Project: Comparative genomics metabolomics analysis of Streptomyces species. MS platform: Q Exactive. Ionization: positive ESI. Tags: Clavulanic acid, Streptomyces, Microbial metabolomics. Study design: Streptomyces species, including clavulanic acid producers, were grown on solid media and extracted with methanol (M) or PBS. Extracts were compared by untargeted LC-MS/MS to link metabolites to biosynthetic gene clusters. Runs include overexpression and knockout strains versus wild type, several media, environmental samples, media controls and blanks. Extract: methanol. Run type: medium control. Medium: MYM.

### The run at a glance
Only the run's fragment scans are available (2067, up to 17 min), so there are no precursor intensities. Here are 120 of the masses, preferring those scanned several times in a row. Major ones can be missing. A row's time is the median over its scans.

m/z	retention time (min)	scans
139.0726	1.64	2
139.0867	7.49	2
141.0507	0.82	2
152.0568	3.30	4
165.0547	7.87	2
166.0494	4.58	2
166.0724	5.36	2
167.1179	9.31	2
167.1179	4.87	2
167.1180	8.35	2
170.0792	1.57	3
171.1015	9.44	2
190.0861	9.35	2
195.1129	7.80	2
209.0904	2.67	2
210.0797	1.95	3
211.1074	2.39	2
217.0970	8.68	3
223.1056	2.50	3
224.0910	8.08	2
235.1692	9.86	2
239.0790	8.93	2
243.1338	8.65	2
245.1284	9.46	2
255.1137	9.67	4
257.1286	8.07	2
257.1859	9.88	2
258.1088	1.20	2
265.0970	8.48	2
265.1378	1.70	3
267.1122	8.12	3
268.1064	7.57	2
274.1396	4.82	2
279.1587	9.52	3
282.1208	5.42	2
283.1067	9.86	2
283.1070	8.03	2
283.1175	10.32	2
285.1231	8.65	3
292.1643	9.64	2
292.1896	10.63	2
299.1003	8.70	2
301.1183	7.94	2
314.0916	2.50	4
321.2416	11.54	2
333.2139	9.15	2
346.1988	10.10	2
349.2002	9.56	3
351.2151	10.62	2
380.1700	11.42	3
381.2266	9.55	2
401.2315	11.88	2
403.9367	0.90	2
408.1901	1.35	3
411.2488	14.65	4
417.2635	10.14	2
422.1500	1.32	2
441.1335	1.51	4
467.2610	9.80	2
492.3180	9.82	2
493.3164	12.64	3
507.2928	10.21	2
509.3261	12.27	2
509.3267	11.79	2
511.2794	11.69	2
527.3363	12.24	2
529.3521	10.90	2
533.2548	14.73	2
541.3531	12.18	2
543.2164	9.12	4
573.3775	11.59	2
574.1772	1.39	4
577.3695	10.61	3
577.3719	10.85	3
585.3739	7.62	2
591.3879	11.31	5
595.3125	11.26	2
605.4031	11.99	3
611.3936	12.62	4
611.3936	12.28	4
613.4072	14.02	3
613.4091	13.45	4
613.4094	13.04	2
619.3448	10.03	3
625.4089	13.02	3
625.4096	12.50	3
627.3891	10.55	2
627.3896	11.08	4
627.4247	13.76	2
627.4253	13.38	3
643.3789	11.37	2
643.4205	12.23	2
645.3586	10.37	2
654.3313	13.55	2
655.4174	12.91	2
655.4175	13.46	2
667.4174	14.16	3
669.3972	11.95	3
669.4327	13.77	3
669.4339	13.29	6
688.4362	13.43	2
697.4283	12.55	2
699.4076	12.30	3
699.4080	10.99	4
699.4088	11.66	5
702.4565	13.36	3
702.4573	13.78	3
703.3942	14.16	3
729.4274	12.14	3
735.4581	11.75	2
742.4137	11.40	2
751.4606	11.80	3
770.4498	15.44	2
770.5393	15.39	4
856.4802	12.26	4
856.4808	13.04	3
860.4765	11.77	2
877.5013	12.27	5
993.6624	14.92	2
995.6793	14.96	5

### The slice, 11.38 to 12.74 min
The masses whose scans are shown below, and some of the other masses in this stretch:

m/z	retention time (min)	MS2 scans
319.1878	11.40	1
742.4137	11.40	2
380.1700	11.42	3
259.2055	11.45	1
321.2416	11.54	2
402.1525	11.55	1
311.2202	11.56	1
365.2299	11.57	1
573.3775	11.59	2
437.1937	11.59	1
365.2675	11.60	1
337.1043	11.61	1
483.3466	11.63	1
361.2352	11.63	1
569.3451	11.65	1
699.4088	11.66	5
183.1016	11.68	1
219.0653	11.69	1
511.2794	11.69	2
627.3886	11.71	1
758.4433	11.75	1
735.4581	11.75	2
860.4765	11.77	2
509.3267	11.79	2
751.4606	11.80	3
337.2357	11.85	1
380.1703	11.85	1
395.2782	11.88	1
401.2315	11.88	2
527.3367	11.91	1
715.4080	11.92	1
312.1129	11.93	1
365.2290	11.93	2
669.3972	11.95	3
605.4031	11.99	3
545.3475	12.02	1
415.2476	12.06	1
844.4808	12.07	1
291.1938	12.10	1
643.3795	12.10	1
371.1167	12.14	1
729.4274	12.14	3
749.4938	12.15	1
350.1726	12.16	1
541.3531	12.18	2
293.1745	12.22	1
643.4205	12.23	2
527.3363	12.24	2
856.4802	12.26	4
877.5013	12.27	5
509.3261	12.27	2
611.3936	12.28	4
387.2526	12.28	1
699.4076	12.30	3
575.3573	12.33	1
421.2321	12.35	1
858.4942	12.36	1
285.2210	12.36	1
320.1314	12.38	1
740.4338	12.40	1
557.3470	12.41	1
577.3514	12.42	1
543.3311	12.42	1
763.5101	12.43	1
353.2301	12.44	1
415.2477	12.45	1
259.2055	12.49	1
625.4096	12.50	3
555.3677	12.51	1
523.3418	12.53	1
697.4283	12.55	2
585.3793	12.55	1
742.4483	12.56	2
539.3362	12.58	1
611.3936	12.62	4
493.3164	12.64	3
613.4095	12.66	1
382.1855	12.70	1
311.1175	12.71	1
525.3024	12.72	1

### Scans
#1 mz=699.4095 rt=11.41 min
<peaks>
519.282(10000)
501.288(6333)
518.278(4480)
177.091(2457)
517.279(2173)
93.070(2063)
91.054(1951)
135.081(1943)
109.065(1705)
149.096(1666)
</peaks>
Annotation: Ion formula probably C40H59O10+.

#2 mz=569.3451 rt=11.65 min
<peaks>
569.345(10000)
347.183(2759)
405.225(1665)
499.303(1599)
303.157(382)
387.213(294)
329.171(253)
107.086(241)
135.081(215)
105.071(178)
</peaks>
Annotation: C32H50NaO7+; most likely C32H50O7 as [M+Na]+. No structure assigned. Confidence 0.84.
Peak formulas, by exact mass: 105.071 = C8H9+; 107.086 = C8H11+; 135.081 = C9H11O+; 303.157 = C16H24NaO4+; 347.183 = C18H28NaO5+; 405.225 = C21H34NaO6+ (C11H16O lost); 499.303 = C28H44NaO6+ (C4H6O lost); 569.345 = C32H50NaO7+ precursor

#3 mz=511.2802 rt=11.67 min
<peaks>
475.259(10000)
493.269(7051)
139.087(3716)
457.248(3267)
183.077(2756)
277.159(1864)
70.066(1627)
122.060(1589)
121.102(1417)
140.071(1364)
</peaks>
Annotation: Composition C29H39N2O6+; not identified further. Confidence 1.00.
Peak formulas, by exact mass: 70.066 = C4H8N+; 121.102 = C9H13+; 122.060 = C7H8NO+; 139.087 = C7H11N2O+; 140.071 = C7H10NO2+; 183.077 = C8H11N2O3+; 277.159 = C20H21O+; 457.248 = C29H33N2O3+ (3 H2O lost); 475.259 = C29H35N2O4+ (2 H2O lost); 493.269 = C29H37N2O5+ (H2O lost)

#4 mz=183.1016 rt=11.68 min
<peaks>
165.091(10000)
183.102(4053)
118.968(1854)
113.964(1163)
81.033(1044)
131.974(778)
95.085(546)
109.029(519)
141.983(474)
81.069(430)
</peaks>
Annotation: C10H15O3+; most likely C10H14O3 as [M+H]+. No structure assigned. Confidence 0.86.
Peak formulas, by exact mass: 81.033 = C5H5O+ (C5H10O2 lost); 81.069 = C6H9+ (C4H6O3 lost); 95.085 = C7H11+ (C3H4O3 lost); 109.029 = C6H5O2+ (C4H10O lost); 165.091 = C10H13O2+ (H2O lost); 183.102 = C10H15O3+ precursor

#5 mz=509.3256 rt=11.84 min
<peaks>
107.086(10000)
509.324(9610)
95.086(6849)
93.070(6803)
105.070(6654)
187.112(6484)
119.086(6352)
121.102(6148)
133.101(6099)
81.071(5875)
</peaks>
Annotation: Ion formula probably C32H45O5+. Confidence 0.79.
Peak formulas, by exact mass: 81.071 = C6H9+; 93.070 = C7H9+; 95.086 = C7H11+; 105.070 = C8H9+; 107.086 = C8H11+; 119.086 = C9H11+; 121.102 = C9H13+; 133.101 = C10H13+; 187.112 = C13H15O+; 509.324 = C32H45O5+ precursor

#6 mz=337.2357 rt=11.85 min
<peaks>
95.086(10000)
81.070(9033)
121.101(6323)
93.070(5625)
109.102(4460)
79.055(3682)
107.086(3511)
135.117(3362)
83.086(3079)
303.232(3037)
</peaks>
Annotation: Composition C20H33O4+; not identified further. Confidence 1.00.
Peak formulas, by exact mass: 79.055 = C6H7+; 81.070 = C6H9+; 83.086 = C6H11+; 93.070 = C7H9+; 95.086 = C7H11+; 107.086 = C8H11+; 109.102 = C8H13+; 121.101 = C9H13+; 135.117 = C10H15+

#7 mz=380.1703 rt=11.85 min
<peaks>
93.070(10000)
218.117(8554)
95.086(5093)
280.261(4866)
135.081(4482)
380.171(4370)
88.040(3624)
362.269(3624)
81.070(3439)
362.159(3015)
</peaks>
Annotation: C19H26NO7+; most likely C19H25NO7 as [M+H]+. No structure assigned. Confidence 0.77.
Peak formulas, by exact mass: 81.070 = C6H9+; 88.040 = C3H6NO2+; 93.070 = C7H9+; 95.086 = C7H11+; 135.081 = C9H11O+; 218.117 = C13H16NO2+ (C6H10O5 lost); 362.159 = C19H24NO6+ (H2O lost); 380.171 = C19H26NO7+ precursor

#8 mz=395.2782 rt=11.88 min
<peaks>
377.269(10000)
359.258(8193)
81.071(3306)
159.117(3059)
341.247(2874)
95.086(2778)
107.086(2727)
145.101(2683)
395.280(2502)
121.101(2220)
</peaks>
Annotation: Ion formula probably C23H39O5+. Confidence 0.64.
Peak formulas, by exact mass: 81.071 = C6H9+; 95.086 = C7H11+; 107.086 = C8H11+; 121.101 = C9H13+; 145.101 = C11H13+; 159.117 = C12H15+; 341.247 = C23H33O2+ (3 H2O lost); 359.258 = C23H35O3+ (2 H2O lost); 377.269 = C23H37O4+ (H2O lost); 395.280 = C23H39O5+ precursor

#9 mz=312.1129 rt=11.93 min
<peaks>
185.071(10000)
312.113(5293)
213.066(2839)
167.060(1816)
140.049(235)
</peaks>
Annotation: C20H14N3O+; most likely C20H13N3O as [M+H]+. No structure assigned. Confidence 0.99.
Peak formulas, by exact mass: 167.060 = C11H7N2+ (C9H7NO lost); 185.071 = C11H9N2O+ (C9H5N lost); 312.113 = C20H14N3O+ precursor
Ranked candidates for C20H13N3O [M+H]+: (1H-Indol-3-yl)(9H-pyrido[3,4-b]indol-1-yl)methanone, O=C(c1c[nH]c2ccccc12)c1nccc2c1[nH]c1ccccc12 0.16; Marinoquinoline F, O=C(c1c[nH]c2ccccc12)c1nc2ccccc2c2cc[nH]c12 0.10; other 0.74

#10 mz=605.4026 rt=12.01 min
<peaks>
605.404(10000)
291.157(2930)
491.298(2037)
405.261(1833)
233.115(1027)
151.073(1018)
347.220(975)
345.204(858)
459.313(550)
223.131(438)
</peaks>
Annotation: C33H58NaO8+; most likely C33H58O8 as [M+Na]+. No structure assigned. Confidence 0.95.
Peak formulas, by exact mass: 151.073 = C7H12NaO2+; 223.131 = C11H20NaO3+; 233.115 = C12H18NaO3+; 291.157 = C15H24NaO4+; 345.204 = C19H30NaO4+; 347.220 = C19H32NaO4+; 405.261 = C22H38NaO5+; 491.298 = C26H44NaO7+ (C7H14O lost); 605.404 = C33H58NaO8+ precursor

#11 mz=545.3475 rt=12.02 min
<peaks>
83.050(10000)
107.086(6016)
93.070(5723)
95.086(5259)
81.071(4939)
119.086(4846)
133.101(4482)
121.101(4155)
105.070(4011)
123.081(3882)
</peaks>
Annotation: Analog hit: Cucurbitacin IIb | CC(C)(O)CCC(=O)C(C)(O)C1C(O)CC2(C)C3CC=C4C(CC(O)C(O)C4(C)C)C3(C)C(=O)CC12C | [M+H-H2O]+ | delta +42.0106 | +C2H2O. Ion formula C32H49O7+. The formula is firmer than the structure.
Peak formulas, by exact mass: 81.071 = C6H9+; 83.050 = C5H7O+; 93.070 = C7H9+; 95.086 = C7H11+; 105.070 = C8H9+; 107.086 = C8H11+; 119.086 = C9H11+; 121.101 = C9H13+; 123.081 = C8H11O+; 133.101 = C10H13+

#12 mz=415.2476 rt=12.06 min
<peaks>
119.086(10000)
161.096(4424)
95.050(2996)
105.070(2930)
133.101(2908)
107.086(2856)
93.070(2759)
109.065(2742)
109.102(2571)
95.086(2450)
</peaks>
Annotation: Composition C25H35O5+; not identified further. Confidence 0.98.
Peak formulas, by exact mass: 93.070 = C7H9+; 95.050 = C6H7O+; 95.086 = C7H11+; 105.070 = C8H9+; 107.086 = C8H11+; 109.065 = C7H9O+; 109.102 = C8H13+; 119.086 = C9H11+; 133.101 = C10H13+; 161.096 = C11H13O+

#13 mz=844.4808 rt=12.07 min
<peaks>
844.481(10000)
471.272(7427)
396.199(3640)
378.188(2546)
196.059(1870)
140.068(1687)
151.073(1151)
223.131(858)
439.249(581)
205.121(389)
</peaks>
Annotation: C44H71NNaO13+; most likely C44H71NO13 as [M+Na]+. No structure assigned. Confidence 0.99.
Peak formulas, by exact mass: 140.068 = C5H11NNaO2+; 151.073 = C7H12NaO2+; 196.059 = C7H11NNaO4+; 205.121 = C11H18NaO2+; 223.131 = C11H20NaO3+; 378.188 = C18H29NNaO6+; 396.199 = C18H31NNaO7+; 439.249 = C27H35O5+; 471.272 = C26H40NaO6+; 844.481 = C44H71NNaO13+ precursor

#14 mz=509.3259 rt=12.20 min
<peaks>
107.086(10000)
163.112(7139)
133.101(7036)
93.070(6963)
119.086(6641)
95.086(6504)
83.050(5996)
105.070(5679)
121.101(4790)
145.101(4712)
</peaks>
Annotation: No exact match. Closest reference: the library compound, C#CCOC(=O)C1(C)CCC2(C)CCC3(C)C(=C2C1)CC(=O)C1C2(C)CCC(OC(C)=O)C(C)(C)C2CCC13C ([M+H]+ 551.3731), shifted by -42.0470 (-C3H6). Formula C32H44O5, [M+H]+. Treat the relationship as a lead only.
Peak formulas, by exact mass: 83.050 = C5H7O+; 93.070 = C7H9+; 95.086 = C7H11+; 105.070 = C8H9+; 107.086 = C8H11+; 119.086 = C9H11+; 121.101 = C9H13+; 133.101 = C10H13+; 145.101 = C11H13+

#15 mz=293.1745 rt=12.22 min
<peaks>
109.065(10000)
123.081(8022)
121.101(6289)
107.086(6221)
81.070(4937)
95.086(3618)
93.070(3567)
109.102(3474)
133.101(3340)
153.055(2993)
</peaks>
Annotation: Composition C17H25O4+; not identified further. Confidence 0.99.
Peak formulas, by exact mass: 81.070 = C6H9+; 93.070 = C7H9+; 95.086 = C7H11+ (C10H14O4 lost); 107.086 = C8H11+ (C9H14O4 lost); 109.065 = C7H9O+ (C10H16O3 lost); 109.102 = C8H13+ (C9H12O4 lost); 121.101 = C9H13+ (C8H12O4 lost); 123.081 = C8H11O+ (C9H14O3 lost); 133.101 = C10H13+ (C7H12O4 lost); 153.055 = C8H9O3+ (C9H16O lost)

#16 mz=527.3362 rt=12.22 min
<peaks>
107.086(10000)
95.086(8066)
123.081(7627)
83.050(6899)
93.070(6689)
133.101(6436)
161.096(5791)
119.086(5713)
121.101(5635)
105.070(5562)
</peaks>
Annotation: Ion formula probably C32H47O6+. Confidence 0.82.
Peak formulas, by exact mass: 83.050 = C5H7O+; 93.070 = C7H9+; 95.086 = C7H11+; 105.070 = C8H9+; 107.086 = C8H11+; 119.086 = C9H11+; 121.101 = C9H13+; 123.081 = C8H11O+; 133.101 = C10H13+; 161.096 = C11H13O+

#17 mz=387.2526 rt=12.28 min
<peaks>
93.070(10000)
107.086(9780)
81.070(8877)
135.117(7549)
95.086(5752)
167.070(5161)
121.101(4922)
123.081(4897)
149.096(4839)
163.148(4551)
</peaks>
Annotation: Composition C24H35O4+; not identified further. Confidence 0.99.
Peak formulas, by exact mass: 81.070 = C6H9+; 93.070 = C7H9+; 95.086 = C7H11+; 107.086 = C8H11+; 121.101 = C9H13+; 123.081 = C8H11O+; 135.117 = C10H15+; 149.096 = C10H13O+; 163.148 = C12H19+; 167.070 = C9H11O3+

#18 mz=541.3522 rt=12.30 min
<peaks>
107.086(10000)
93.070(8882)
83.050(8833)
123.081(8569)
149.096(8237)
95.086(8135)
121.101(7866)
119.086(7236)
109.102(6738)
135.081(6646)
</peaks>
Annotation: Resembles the [M+H-2H2O]+ spectrum of Cucurbitacin IIb (CC(C)(O)CCC(=O)C(C)(O)C1C(O)CC2(C)C3CC=C4C(CC(O)C(O)C4(C)C)C3(C)C(=O)CC12C, m/z 485.3262); the precursor differs by +C3H4O. That gives C33H49O6+. The scaffold is a hypothesis.
Peak formulas, by exact mass: 83.050 = C5H7O+; 93.070 = C7H9+; 95.086 = C7H11+; 107.086 = C8H11+; 109.102 = C8H13+; 119.086 = C9H11+; 121.101 = C9H13+; 123.081 = C8H11O+; 135.081 = C9H11O+; 149.096 = C10H13O+

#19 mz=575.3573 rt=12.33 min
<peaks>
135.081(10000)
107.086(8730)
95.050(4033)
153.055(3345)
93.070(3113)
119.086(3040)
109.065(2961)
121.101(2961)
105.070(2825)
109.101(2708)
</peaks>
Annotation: Ion formula probably C33H51O8+. Confidence 0.51.
Peak formulas, by exact mass: 93.070 = C7H9+; 95.050 = C6H7O+; 105.070 = C8H9+; 107.086 = C8H11+; 109.065 = C7H9O+; 109.101 = C8H13+; 119.086 = C9H11+; 121.101 = C9H13+; 135.081 = C9H11O+; 153.055 = C8H9O3+

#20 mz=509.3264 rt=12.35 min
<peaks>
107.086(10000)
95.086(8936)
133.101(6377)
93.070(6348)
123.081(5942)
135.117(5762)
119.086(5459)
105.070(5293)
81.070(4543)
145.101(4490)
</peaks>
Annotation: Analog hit: Alisol F 24-acetate | CC(=O)OC(C1CC(C)C2=C3CC(O)C4C5(C)CCC(=O)C(C)(C)C5CCC4(C)C3(C)CC2O1)C(C)(C)O | [M+H-H2O]+ | delta -4.0313 | -H4. Ion formula C32H45O5+. The scaffold is a hypothesis.
Peak formulas, by exact mass: 81.070 = C6H9+; 93.070 = C7H9+; 95.086 = C7H11+; 105.070 = C8H9+; 107.086 = C8H11+; 119.086 = C9H11+; 123.081 = C8H11O+; 133.101 = C10H13+; 135.117 = C10H15+; 145.101 = C11H13+

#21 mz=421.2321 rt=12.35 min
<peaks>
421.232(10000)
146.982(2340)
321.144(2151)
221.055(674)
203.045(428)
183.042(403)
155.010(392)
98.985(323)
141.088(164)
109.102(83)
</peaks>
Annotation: C18H39NaO7P+; most likely C18H39O7P as [M+Na]+. No structure assigned. Confidence 0.98.
Peak formulas, by exact mass: 141.088 = C6H14NaO2+; 146.982 = C2H5NaO4P+; 203.045 = C6H13NaO4P+; 221.055 = C6H15NaO5P+; 321.144 = C12H27NaO6P+ (C6H12O lost); 421.232 = C18H39NaO7P+ precursor
Ranked candidates for C18H39O7P [M+Na]+: Tri(butoxyethyl)phosphate, CCCCOCCOP(=O)(OCCOCCCC)OCCOCCCC 0.17; other 0.83

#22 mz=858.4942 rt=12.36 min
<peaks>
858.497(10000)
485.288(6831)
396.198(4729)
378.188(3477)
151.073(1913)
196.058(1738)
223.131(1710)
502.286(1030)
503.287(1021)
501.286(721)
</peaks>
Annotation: C45H73NNaO13+; most likely C45H73NO13 as [M+Na]+. No structure assigned. Confidence 0.98. Likely class: Macrolides and analogues.
Peak formulas, by exact mass: 151.073 = C7H12NaO2+; 196.058 = C7H11NNaO4+; 223.131 = C11H20NaO3+; 485.288 = C27H42NaO6+; 501.286 = C29H41O7+; 502.286 = C21H44NO12+; 503.287 = C25H43O10+; 858.497 = C45H73NNaO13+ precursor
Ranked candidates for C45H73NO13 [M+Na]+: CC=CC1OC(O)(C(C)C(O)C(C)C2OC(=O)C(OC)=CC(C)=CC(C)C(O)C(CC)CC(C)CC(C)=CC=CC2O)CC(OC2CC(O)C(OC(N)=O)C(C)O2)C1C (in silico) 0.15; CC=CC1OC(C(C)C(O)C(C)C2OC(=O)C(OC)=CC(C)=CC(C)C(O)C(C)C(O)C(C)CC(C)=CC=CC2OC)CC(OC2CC(O)C(OC(N)=O)C(C)O2)C1C 0.07; other 0.78

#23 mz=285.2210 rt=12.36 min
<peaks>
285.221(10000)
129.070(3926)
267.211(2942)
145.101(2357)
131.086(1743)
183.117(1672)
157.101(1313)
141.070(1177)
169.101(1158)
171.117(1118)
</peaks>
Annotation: Composition C20H29O+; not identified further. Confidence 1.00.
Peak formulas, by exact mass: 129.070 = C10H9+ (C10H20O lost); 131.086 = C10H11+ (C10H18O lost); 141.070 = C11H9+ (C9H20O lost); 145.101 = C11H13+ (C9H16O lost); 157.101 = C12H13+ (C8H16O lost); 169.101 = C13H13+ (C7H16O lost); 171.117 = C13H15+ (C7H14O lost); 183.117 = C14H15+ (C6H14O lost); 267.211 = C20H27+ (H2O lost); 285.221 = C20H29O+ precursor

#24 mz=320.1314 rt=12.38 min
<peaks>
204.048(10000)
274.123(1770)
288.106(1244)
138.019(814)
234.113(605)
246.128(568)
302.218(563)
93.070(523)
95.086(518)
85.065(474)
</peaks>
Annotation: Losses from the precursor: CH4O to 288.106. Ranked ion formulas (unconfirmed): C17H22NO3S+ 0.78; C11H23NNaO8+ 0.22. The first would be C17H21NO3S as [M+H]+. If C17H22NO3S+: fragment formulas: 288.106 C16H18NO2S+, 234.113 C13H16NO3+, 204.048 C11H10NOS+, 138.019 C6H4NO3+, 95.086 C7H11+, 93.070 C7H9+, 85.065 C5H9O+. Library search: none.

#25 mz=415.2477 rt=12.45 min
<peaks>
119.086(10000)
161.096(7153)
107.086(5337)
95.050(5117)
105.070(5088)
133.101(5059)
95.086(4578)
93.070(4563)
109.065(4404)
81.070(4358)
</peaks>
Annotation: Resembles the [M+H]+ spectrum of Atranone B (COC1=C(C(C)C)C2CC=C(C)C3OC(C)(O)C4C(=O)OC(=C(C)CCC2(C)OC1=O)C34, m/z 447.2377); the precursor differs by -O2. Formula C25H34O5, [M+H]+. The scaffold is a hypothesis.
Peak formulas, by exact mass: 81.070 = C6H9+; 93.070 = C7H9+; 95.050 = C6H7O+; 95.086 = C7H11+; 105.070 = C8H9+; 107.086 = C8H11+; 109.065 = C7H9O+; 119.086 = C9H11+; 133.101 = C10H13+; 161.096 = C11H13O+

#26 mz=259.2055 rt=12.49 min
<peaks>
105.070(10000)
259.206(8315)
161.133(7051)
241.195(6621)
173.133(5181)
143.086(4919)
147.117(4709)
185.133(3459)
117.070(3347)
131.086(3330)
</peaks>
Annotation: Composition C18H27O+; not identified further. Confidence 1.00. Likely class: Fatty Acyls.
Peak formulas, by exact mass: 105.070 = C8H9+ (C10H18O lost); 117.070 = C9H9+ (C9H18O lost); 131.086 = C10H11+ (C8H16O lost); 143.086 = C11H11+ (C7H16O lost); 147.117 = C11H15+ (C7H12O lost); 161.133 = C12H17+ (C6H10O lost); 173.133 = C13H17+ (C5H10O lost); 185.133 = C14H17+ (C4H10O lost); 241.195 = C18H25+ (H2O lost); 259.206 = C18H27O+ precursor

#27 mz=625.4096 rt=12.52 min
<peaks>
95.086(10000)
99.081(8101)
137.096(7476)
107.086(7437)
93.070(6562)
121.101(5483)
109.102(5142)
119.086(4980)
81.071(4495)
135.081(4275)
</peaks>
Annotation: Ranked ion formulas (unconfirmed): C38H57O7+ 0.81. The first would be C38H56O7 as [M+H]+. If C38H57O7+: assigned product ions: 137.096 C9H13O+, 135.081 C9H11O+, 121.101 C9H13+, 119.086 C9H11+, 109.102 C8H13+, 107.086 C8H11+, 99.081 C6H11O+, 95.086 C7H11+, 93.070 C7H9+, 81.071 C6H9+. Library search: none.

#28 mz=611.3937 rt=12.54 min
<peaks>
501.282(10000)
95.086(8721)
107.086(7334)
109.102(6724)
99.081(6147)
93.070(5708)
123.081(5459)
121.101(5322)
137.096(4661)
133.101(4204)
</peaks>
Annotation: Fragments with one fitting formula: 137.096 C9H13O+, 133.101 C10H13+, 123.081 C8H11O+, 121.101 C9H13+, 109.102 C8H13+, 107.086 C8H11+, 99.081 C6H11O+, 95.086 C7H11+, 93.070 C7H9+. No confident formula. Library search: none.

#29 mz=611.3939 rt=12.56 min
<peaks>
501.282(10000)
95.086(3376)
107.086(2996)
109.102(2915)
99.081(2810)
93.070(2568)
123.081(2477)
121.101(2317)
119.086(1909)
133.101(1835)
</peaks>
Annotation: Fragments with one fitting formula: 133.101 C10H13+, 123.081 C8H11O+, 121.101 C9H13+, 119.086 C9H11+, 109.102 C8H13+, 107.086 C8H11+, 99.081 C6H11O+, 95.086 C7H11+, 93.070 C7H9+. No confident formula. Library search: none.

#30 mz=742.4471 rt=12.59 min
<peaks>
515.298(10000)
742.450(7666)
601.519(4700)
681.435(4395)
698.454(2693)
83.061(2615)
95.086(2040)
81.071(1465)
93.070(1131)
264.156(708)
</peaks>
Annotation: Fragments with one fitting formula: 95.086 C7H11+, 93.070 C7H9+, 83.061 C4H7N2+, 81.071 C6H9+. No confident formula. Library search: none.

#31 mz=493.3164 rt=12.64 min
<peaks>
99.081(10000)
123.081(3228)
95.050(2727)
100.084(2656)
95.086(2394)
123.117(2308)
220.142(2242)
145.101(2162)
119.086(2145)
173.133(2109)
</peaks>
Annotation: Ion formula probably C28H45O7+. Confidence 0.82.
Peak formulas, by exact mass: 95.050 = C6H7O+; 95.086 = C7H11+; 99.081 = C6H11O+; 119.086 = C9H11+; 123.081 = C8H11O+; 123.117 = C9H15+; 145.101 = C11H13+; 173.133 = C13H17+

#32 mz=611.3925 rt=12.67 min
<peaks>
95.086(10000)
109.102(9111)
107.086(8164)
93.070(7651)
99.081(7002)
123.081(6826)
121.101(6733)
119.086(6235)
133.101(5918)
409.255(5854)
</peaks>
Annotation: Fragments with one fitting formula: 133.101 C10H13+, 123.081 C8H11O+, 121.101 C9H13+, 119.086 C9H11+, 109.102 C8H13+, 107.086 C8H11+, 99.081 C6H11O+, 95.086 C7H11+, 93.070 C7H9+. Ranked ion formulas (unconfirmed): C35H56NaO7+ 0.09. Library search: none.

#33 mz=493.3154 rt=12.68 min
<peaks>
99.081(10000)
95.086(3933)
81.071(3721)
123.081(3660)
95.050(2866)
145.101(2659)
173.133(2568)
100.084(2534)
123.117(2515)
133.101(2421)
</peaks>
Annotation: Ion formula probably C28H45O7+. Confidence 0.82.
Peak formulas, by exact mass: 81.071 = C6H9+; 95.050 = C6H7O+; 95.086 = C7H11+; 99.081 = C6H11O+; 123.081 = C8H11O+; 123.117 = C9H15+; 133.101 = C10H13+; 145.101 = C11H13+; 173.133 = C13H17+

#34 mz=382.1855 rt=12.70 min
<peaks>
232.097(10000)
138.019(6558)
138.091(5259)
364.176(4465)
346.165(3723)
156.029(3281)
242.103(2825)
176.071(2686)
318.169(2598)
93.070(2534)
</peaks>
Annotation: C19H28NO7+; most likely C19H27NO7 as [M+H]+. No structure assigned. Confidence 0.95.
Peak formulas, by exact mass: 93.070 = C7H9+; 138.019 = C6H4NO3+; 138.091 = C8H12NO+; 156.029 = C6H6NO4+; 176.071 = C10H10NO2+; 232.097 = C13H14NO3+ (C6H14O4 lost); 242.103 = C11H16NO5+ (C8H12O2 lost); 318.169 = C18H24NO4+ (CH2O2 + H2O lost); 346.165 = C19H24NO5+ (2 H2O lost); 364.176 = C19H26NO6+ (H2O lost)

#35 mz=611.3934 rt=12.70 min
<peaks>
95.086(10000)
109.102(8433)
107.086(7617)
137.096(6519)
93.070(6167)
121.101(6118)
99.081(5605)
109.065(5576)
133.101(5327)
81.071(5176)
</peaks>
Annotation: Fragments with one fitting formula: 137.096 C9H13O+, 133.101 C10H13+, 121.101 C9H13+, 109.102 C8H13+, 109.065 C7H9O+, 107.086 C8H11+, 99.081 C6H11O+, 95.086 C7H11+, 93.070 C7H9+, 81.071 C6H9+. No confident formula. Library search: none.

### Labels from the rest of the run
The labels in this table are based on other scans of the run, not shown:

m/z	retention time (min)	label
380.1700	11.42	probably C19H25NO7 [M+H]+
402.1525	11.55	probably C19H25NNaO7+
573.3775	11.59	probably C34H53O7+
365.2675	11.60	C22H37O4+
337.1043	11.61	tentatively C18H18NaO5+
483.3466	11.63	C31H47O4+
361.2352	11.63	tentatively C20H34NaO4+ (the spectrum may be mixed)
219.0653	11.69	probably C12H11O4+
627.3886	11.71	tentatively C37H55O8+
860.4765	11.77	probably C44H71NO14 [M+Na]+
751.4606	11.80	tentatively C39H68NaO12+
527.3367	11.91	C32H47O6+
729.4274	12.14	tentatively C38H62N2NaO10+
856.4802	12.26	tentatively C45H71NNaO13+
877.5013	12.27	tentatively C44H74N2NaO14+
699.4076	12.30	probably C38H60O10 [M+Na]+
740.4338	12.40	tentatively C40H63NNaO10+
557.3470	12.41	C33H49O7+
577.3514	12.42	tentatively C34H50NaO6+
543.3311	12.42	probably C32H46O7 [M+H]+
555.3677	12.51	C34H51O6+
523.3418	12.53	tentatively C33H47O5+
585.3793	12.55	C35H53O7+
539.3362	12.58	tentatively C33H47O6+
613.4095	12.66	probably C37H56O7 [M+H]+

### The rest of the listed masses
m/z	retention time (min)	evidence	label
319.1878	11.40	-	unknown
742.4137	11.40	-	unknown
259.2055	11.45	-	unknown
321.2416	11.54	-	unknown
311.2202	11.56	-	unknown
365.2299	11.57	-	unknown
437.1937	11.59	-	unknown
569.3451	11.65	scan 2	probably C32H50O7 [M+Na]+
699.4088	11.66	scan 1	tentatively C40H59O10+
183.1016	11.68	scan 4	probably C10H14O3 [M+H]+
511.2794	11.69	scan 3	C29H39N2O6+
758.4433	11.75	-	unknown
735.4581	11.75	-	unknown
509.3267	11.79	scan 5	tentatively C32H45O5+
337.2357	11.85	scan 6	C20H33O4+
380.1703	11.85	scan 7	probably C19H25NO7 [M+H]+
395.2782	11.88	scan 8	tentatively C23H39O5+
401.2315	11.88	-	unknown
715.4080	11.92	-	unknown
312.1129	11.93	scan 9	probably C20H13N3O [M+H]+
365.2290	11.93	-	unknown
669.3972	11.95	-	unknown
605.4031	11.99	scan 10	probably C33H58O8 [M+Na]+
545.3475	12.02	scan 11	C32H49O7+
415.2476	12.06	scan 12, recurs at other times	C25H35O5+ (perhaps background, or a peak's tail)
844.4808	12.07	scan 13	probably C44H71NO13 [M+Na]+
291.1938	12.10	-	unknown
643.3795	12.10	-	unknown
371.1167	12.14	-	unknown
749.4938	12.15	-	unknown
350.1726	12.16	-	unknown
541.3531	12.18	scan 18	C33H49O6+
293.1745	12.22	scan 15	C17H25O4+
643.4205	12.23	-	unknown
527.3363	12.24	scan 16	tentatively C32H47O6+
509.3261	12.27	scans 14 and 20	probably C32H44O5 [M+H]+
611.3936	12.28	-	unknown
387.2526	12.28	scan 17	C24H35O4+
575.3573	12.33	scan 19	tentatively C33H51O8+
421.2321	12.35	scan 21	probably C18H39O7P [M+Na]+
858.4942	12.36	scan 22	probably C45H73NO13 [M+Na]+
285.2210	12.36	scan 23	C20H29O+
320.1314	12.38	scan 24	unknown
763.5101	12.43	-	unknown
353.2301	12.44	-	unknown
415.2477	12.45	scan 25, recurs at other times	probably C25H34O5 [M+H]+ (perhaps background, or a peak's tail)
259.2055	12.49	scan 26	C18H27O+
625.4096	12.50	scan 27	unknown
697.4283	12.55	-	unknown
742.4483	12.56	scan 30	unknown
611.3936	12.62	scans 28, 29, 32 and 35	unknown
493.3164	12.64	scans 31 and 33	tentatively C28H45O7+
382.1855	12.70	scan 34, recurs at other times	probably C19H27NO7 [M+H]+ (perhaps background, or a peak's tail)
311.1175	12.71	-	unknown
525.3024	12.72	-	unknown